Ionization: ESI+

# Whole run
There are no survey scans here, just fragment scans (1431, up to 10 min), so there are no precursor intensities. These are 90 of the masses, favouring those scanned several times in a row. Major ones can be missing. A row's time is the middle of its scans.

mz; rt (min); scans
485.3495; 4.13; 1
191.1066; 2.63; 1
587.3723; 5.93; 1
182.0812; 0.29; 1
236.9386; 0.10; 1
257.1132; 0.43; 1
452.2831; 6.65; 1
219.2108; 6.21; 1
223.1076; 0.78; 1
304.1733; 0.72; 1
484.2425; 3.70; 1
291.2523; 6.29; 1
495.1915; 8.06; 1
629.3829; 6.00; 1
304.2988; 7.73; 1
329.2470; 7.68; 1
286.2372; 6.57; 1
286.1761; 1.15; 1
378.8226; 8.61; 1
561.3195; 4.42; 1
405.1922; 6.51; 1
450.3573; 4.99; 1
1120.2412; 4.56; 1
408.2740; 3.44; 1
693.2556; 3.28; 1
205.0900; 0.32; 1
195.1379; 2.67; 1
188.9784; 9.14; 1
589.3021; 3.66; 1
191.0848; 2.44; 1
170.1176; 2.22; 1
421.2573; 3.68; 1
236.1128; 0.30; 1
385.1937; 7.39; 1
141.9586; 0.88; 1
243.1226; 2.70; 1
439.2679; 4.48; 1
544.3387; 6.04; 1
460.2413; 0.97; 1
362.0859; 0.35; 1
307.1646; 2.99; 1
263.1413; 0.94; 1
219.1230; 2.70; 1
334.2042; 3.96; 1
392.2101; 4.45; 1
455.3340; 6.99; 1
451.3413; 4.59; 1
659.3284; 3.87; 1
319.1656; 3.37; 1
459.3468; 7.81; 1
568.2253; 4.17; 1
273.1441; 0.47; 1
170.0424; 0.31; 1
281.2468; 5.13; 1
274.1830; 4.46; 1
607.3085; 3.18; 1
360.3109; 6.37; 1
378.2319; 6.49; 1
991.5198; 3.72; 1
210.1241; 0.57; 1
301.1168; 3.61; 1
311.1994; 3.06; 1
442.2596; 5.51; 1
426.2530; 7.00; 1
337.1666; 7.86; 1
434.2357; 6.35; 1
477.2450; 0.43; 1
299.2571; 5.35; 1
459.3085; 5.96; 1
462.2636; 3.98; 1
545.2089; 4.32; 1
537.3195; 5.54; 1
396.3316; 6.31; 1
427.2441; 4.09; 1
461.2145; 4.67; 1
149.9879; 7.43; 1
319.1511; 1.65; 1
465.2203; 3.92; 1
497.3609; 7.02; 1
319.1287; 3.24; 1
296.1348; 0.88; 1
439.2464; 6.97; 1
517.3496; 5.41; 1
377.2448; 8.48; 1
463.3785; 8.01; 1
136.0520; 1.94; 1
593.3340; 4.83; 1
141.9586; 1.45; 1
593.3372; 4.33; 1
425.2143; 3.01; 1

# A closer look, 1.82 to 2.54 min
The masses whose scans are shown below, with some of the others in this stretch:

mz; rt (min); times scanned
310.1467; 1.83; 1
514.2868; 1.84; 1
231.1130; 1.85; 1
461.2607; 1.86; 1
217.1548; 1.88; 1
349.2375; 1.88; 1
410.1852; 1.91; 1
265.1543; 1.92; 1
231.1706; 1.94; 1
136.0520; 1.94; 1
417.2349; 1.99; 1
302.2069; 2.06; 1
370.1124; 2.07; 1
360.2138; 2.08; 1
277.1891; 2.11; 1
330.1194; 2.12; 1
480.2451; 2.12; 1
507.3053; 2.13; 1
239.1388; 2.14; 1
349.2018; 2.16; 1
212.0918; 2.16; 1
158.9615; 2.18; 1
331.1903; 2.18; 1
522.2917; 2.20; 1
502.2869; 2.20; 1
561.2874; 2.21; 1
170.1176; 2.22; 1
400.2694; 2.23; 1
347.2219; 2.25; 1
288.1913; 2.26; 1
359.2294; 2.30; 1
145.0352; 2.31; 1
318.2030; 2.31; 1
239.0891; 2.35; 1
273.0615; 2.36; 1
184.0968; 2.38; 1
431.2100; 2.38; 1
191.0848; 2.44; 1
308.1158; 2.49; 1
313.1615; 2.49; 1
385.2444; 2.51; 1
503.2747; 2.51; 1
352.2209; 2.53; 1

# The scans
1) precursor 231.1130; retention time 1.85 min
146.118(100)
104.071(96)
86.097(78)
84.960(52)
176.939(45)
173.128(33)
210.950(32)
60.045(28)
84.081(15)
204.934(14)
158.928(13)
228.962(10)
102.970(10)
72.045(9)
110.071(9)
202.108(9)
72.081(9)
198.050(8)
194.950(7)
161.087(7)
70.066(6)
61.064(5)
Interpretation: Composition C13H15N2O2+; not identified further. This scan alone may not settle the call. Some main peaks are unassigned, so the spectrum may be mixed.

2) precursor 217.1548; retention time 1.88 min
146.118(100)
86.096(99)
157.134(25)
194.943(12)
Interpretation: C10H21N2O3+; most likely C10H20N2O3 as [M+H]+. No structure assigned. (p = 0.99). Class: Carboxylic acids and derivatives.
Peaks: 157.134 C8H17N2O+ loss of C2H4O2; 146.118 C7H16NO2+ loss of C3H5NO; 86.096 C5H12N+

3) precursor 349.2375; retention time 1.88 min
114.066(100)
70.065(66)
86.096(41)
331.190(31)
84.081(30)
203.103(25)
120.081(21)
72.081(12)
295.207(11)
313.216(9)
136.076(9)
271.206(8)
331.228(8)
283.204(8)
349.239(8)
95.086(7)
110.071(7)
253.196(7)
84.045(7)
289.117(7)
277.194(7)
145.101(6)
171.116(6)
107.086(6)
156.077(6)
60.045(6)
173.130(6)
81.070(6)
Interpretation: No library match. No formula scored well. Precursor loses 3 H2O to 295.207. Low-mass fragments fit 171.116 C13H15+, 145.101 C11H13+, 120.081 C8H10N+, 107.086 C8H11+, 95.086 C7H11+, 86.096 C5H12N+, 84.081 C5H10N+, 84.045 C4H6NO+, 81.070 C6H9+, 72.081 C4H10N+, 70.065 C4H8N+, 60.045 C2H6NO+.

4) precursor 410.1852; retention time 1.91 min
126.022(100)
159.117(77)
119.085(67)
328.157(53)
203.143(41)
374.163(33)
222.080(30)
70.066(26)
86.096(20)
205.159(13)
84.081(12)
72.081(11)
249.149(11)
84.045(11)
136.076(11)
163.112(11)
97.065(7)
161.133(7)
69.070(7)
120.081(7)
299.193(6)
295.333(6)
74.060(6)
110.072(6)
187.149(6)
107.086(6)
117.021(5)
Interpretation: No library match. Tentative formulas, best first: C26H24N3O2+ 0.34. Precursor loses 2 H2O to 374.163. Low-mass fragments fit 163.112 C11H15O+, 161.133 C12H17+, 159.117 C12H15+, 136.076 C8H10NO+, 120.081 C8H10N+, 119.085 C9H11+, 107.086 C8H11+, 97.065 C6H9O+, 86.096 C5H12N+, 84.081 C5H10N+, 84.045 C4H6NO+, 74.060 C3H8NO+, 72.081 C4H10N+, 70.066 C4H8N+, 69.070 C5H9+.

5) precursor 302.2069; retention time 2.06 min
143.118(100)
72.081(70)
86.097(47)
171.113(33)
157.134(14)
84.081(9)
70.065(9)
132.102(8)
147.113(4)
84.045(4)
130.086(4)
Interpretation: C14H28N3O4+; most likely C14H27N3O4 as [M+H]+. No structure assigned. (p = 0.99).
Chance of each structure for C14H27N3O4 [M+H]+: Ala-Val-Ile, CCC(C)C(NC(=O)C(NC(=O)C(C)N)C(C)C)C(=O)O: 0.18; Ala-Val-Leu, CC(C)CC(NC(=O)C(NC(=O)C(C)N)C(C)C)C(=O)O: 0.12; none of these: 0.70
Peaks: 171.113 C8H15N2O2+; 157.134 C8H17N2O+; 147.113 C6H15N2O2+; 143.118 C7H15N2O+; 132.102 C6H14NO2+; 86.097 C5H12N+; 84.081 C5H10N+; 72.081 C4H10N+; 70.065 C4H8N+

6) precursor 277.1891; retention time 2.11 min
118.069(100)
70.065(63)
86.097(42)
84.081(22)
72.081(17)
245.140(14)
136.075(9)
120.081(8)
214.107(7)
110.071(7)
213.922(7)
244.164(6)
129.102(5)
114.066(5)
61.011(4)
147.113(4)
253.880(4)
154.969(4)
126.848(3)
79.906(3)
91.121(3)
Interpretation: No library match. No formula scored well. Low-mass fragments fit 129.102 C6H13N2O+, 120.081 C8H10N+, 86.097 C5H12N+, 84.081 C5H10N+, 72.081 C4H10N+, 70.065 C4H8N+.

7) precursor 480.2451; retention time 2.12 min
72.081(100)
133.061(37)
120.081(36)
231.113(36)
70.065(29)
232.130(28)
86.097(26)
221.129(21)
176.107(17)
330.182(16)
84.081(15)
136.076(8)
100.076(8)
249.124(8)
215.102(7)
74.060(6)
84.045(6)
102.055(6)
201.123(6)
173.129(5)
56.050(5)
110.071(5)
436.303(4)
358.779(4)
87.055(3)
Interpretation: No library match. No formula scored well. Low-mass fragments fit 120.081 C8H10N+, 102.055 C4H8NO2+, 86.097 C5H12N+, 84.081 C5H10N+, 84.045 C4H6NO+, 74.060 C3H8NO+, 72.081 C4H10N+, 70.065 C4H8N+.

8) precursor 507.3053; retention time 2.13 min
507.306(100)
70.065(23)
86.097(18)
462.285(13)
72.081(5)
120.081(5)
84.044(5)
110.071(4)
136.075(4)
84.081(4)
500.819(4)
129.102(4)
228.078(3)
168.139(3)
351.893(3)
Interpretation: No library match. Tentative formulas, best first: C27H43N2O7+ 0.26. Precursor loses CH3NO to 462.285. Low-mass fragments fit 168.139 C10H18NO+, 120.081 C8H10N+, 86.097 C5H12N+, 84.081 C5H10N+, 84.044 C4H6NO+, 72.081 C4H10N+, 70.065 C4H8N+.

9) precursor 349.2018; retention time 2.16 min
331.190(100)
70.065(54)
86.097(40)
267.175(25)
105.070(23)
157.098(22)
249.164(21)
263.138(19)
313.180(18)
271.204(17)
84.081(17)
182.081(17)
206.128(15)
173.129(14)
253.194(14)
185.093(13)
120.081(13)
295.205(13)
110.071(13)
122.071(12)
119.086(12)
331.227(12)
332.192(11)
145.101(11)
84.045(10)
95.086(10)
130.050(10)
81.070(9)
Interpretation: Reads as calcium adduct ion (CaC15H32N3O2Na+). (p = 0.52)

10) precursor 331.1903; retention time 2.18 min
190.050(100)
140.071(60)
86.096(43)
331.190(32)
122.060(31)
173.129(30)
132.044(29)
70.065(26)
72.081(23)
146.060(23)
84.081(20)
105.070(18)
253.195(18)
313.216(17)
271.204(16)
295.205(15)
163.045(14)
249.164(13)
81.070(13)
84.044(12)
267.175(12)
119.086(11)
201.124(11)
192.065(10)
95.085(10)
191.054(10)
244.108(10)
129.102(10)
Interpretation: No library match. No formula scored well. Precursor loses CH2O2 + H2O to 267.175. Low-mass fragments fit 119.086 C9H11+, 105.070 C8H9+, 95.085 C7H11+, 86.096 C5H12N+, 84.081 C5H10N+, 84.044 C4H6NO+, 81.070 C6H9+, 72.081 C4H10N+, 70.065 C4H8N+.

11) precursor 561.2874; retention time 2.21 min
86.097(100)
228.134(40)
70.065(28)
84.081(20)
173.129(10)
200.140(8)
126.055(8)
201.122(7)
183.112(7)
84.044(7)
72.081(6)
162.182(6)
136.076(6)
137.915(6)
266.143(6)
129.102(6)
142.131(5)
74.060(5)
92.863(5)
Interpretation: Best ion formula, uncertain: C23H41N6O10+. This scan alone may not settle the call. (p = 0.76).
Peaks: 228.134 C10H18N3O3+; 200.140 C9H18N3O2+; 183.112 C9H15N2O2+; 173.129 C8H17N2O2+; 136.076 C8H10NO+; 129.102 C6H13N2O+; 126.055 C6H8NO2+; 86.097 C5H12N+; 84.081 C5H10N+; 84.044 C4H6NO+; 74.060 C3H8NO+; 72.081 C4H10N+; 70.065 C4H8N+

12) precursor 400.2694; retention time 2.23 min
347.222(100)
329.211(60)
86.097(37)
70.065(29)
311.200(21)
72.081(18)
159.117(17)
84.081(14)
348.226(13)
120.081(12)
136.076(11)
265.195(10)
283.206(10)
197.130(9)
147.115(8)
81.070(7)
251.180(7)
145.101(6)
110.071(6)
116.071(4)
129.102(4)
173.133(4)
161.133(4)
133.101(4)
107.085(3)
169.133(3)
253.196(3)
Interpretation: Best ion formula, uncertain: C21H38NO6+. (p = 0.77). Class: Steroids and steroid derivatives.
Peaks: 347.222 C21H31O4+ loss of 2 H2O + NH3; 329.211 C21H29O3+; 311.200 C21H27O2+; 283.206 C20H27O+; 265.195 C20H25+; 251.180 C19H23+; 159.117 C12H15+; 145.101 C11H13+; 81.070 C6H9+

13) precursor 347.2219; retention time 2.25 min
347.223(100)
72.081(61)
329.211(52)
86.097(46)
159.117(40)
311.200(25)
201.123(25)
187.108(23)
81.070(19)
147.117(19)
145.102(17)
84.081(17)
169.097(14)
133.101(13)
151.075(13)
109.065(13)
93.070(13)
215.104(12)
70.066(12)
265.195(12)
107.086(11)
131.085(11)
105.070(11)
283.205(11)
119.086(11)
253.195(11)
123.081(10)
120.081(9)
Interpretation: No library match. No formula scored well. Precursor loses H2O to 329.211, 2 H2O to 311.200. Low-mass fragments fit 159.117 C12H15+, 147.117 C11H15+, 145.102 C11H13+, 133.101 C10H13+, 131.085 C10H11+, 123.081 C8H11O+, 120.081 C8H10N+, 119.086 C9H11+, 109.065 C7H9O+, 107.086 C8H11+, 105.070 C8H9+, 93.070 C7H9+, 86.097 C5H12N+, 84.081 C5H10N+, 81.070 C6H9+, 72.081 C4H10N+, 70.066 C4H8N+.

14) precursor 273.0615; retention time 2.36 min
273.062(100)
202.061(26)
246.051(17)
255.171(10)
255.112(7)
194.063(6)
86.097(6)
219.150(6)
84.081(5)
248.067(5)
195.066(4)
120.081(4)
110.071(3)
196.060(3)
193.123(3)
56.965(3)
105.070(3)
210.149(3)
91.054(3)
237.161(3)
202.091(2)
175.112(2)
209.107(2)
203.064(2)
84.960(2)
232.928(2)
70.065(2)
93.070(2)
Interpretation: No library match. No formula scored well. Precursor loses HCN to 246.051. Low-mass fragments fit 91.054 C7H7+, 70.065 C4H8N+.

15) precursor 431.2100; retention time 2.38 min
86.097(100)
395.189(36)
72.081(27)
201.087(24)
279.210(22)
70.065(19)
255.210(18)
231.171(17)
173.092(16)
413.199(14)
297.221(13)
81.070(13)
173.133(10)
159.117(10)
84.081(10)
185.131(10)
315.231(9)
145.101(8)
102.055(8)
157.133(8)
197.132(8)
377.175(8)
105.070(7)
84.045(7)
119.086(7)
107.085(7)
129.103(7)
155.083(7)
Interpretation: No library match. No formula scored well. Precursor loses H2O to 413.199, 2 H2O to 395.189. Low-mass fragments fit 173.133 C13H17+, 159.117 C12H15+, 145.101 C11H13+, 129.103 C6H13N2O+, 119.086 C9H11+, 107.085 C8H11+, 105.070 C8H9+, 102.055 C4H8NO2+, 86.097 C5H12N+, 84.081 C5H10N+, 84.045 C4H6NO+, 81.070 C6H9+, 72.081 C4H10N+, 70.065 C4H8N+.

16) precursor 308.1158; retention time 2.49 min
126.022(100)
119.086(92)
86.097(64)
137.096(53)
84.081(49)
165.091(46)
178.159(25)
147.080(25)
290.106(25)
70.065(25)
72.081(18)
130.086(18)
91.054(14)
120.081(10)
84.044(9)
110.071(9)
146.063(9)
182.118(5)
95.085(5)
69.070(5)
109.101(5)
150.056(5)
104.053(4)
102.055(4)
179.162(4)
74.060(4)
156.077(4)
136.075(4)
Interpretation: C12H22NO6S+; most likely C12H21NO6S as [M+H]+. No structure assigned. (p = 0.85).
Peaks: 290.106 C12H20NO5S+ loss of H2O; 182.118 C10H16NO2+; 165.091 C10H13O2+; 147.080 C10H11O+; 146.063 C6H12NOS+; 137.096 C9H13O+; 130.086 C6H12NO2+; 126.022 C2H8NO3S+; 120.081 C8H10N+; 119.086 C9H11+; 109.101 C8H13+; 104.053 C4H10NS+; 102.055 C4H8NO2+; 95.085 C7H11+; 91.054 C7H7+; 86.097 C5H12N+; 84.081 C5H10N+; 84.044 C4H6NO+; 74.060 C3H8NO+; 72.081 C4H10N+; 70.065 C4H8N+; 69.070 C5H9+

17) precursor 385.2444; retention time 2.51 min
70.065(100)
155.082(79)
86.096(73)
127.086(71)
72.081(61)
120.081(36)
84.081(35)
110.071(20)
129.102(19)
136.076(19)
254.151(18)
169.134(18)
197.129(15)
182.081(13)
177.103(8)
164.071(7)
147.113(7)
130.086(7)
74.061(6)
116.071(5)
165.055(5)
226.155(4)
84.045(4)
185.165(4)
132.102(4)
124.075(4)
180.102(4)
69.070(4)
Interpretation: C18H33N4O5+; most likely C18H32N4O5 as [M+H]+. No structure assigned. (p = 0.93). Class: Polypeptides. This scan alone may not settle the call.
Chance of each structure for C18H32N4O5 [M+H]+: CCC(C)C(NC(=O)C1CCCN1C(=O)CN)C(=O)NC(C(=O)O)C(C)C (in silico): 0.12; CC(C)CC(NC(=O)C1CCCN1C(=O)CN)C(=O)NC(C(=O)O)C(C)C (in silico): 0.03; none of these: 0.85
Peaks: 254.151 C12H20N3O3+; 226.155 C11H20N3O2+; 197.129 C10H17N2O2+; 185.165 C10H21N2O+; 182.081 C9H12NO3+; 177.103 C10H13N2O+; 169.134 C9H17N2O+; 165.055 C9H9O3+; 164.071 C9H10NO2+; 155.082 C7H11N2O2+; 147.113 C6H15N2O2+; 136.076 C8H10NO+; 132.102 C6H14NO2+; 130.086 C6H12NO2+; 129.102 C6H13N2O+; 127.086 C6H11N2O+; 124.075 C7H10NO+; 120.081 C8H10N+; 116.071 C5H10NO2+; 110.071 C5H8N3+; 86.096 C5H12N+; 84.081 C5H10N+; 84.045 C4H6NO+; 74.061 C3H8NO+; 72.081 C4H10N+; 70.065 C4H8N+

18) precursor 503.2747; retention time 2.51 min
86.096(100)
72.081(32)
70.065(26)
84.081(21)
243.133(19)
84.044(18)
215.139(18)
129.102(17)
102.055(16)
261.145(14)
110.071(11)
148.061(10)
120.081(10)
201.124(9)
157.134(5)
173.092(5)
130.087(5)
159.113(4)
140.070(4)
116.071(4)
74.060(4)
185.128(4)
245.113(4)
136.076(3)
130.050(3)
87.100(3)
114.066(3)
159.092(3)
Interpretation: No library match. Tentative formulas, best first: C27H39N2O7+ 0.40. Low-mass fragments fit 120.081 C8H10N+, 110.071 C5H8N3+, 102.055 C4H8NO2+, 86.096 C5H12N+, 84.081 C5H10N+, 84.044 C4H6NO+, 72.081 C4H10N+, 70.065 C4H8N+.

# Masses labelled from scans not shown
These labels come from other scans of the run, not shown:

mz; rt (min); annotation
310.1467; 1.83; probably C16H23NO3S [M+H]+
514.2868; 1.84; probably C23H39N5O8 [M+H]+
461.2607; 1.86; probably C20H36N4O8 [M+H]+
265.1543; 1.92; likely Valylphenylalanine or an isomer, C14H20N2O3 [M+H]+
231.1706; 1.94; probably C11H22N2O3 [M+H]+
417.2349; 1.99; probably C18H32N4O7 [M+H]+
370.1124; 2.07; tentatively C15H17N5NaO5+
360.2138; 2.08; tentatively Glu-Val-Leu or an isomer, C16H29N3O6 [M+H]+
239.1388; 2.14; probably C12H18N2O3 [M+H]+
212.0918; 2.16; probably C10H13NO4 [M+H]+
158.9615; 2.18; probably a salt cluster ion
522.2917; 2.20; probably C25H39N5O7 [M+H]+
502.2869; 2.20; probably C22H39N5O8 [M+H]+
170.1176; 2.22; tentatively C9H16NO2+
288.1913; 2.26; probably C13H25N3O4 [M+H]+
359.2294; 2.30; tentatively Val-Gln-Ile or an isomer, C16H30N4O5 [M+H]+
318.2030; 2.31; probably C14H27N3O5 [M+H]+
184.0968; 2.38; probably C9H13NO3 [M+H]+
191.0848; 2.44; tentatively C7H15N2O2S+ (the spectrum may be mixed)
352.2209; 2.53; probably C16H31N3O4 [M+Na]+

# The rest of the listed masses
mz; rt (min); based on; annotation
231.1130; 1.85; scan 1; probably C13H15N2O2+ (the spectrum may be mixed)
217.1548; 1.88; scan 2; probably C10H20N2O3 [M+H]+
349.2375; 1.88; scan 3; unassigned
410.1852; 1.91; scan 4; unassigned
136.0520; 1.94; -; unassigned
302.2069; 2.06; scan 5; probably C14H27N3O4 [M+H]+
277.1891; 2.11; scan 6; unassigned
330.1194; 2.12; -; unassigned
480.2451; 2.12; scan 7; unassigned
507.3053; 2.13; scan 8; unassigned
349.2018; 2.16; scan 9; probably a calcium adduct ion
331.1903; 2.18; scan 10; unassigned
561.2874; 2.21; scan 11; tentatively C23H41N6O10+
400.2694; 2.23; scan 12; tentatively C21H38NO6+
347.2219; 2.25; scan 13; unassigned
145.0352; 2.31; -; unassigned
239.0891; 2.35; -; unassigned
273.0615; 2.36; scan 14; unassigned
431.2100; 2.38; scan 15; unassigned
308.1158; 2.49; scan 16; probably C12H21NO6S [M+H]+
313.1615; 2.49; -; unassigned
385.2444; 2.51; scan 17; probably C18H32N4O5 [M+H]+
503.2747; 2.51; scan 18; unassigned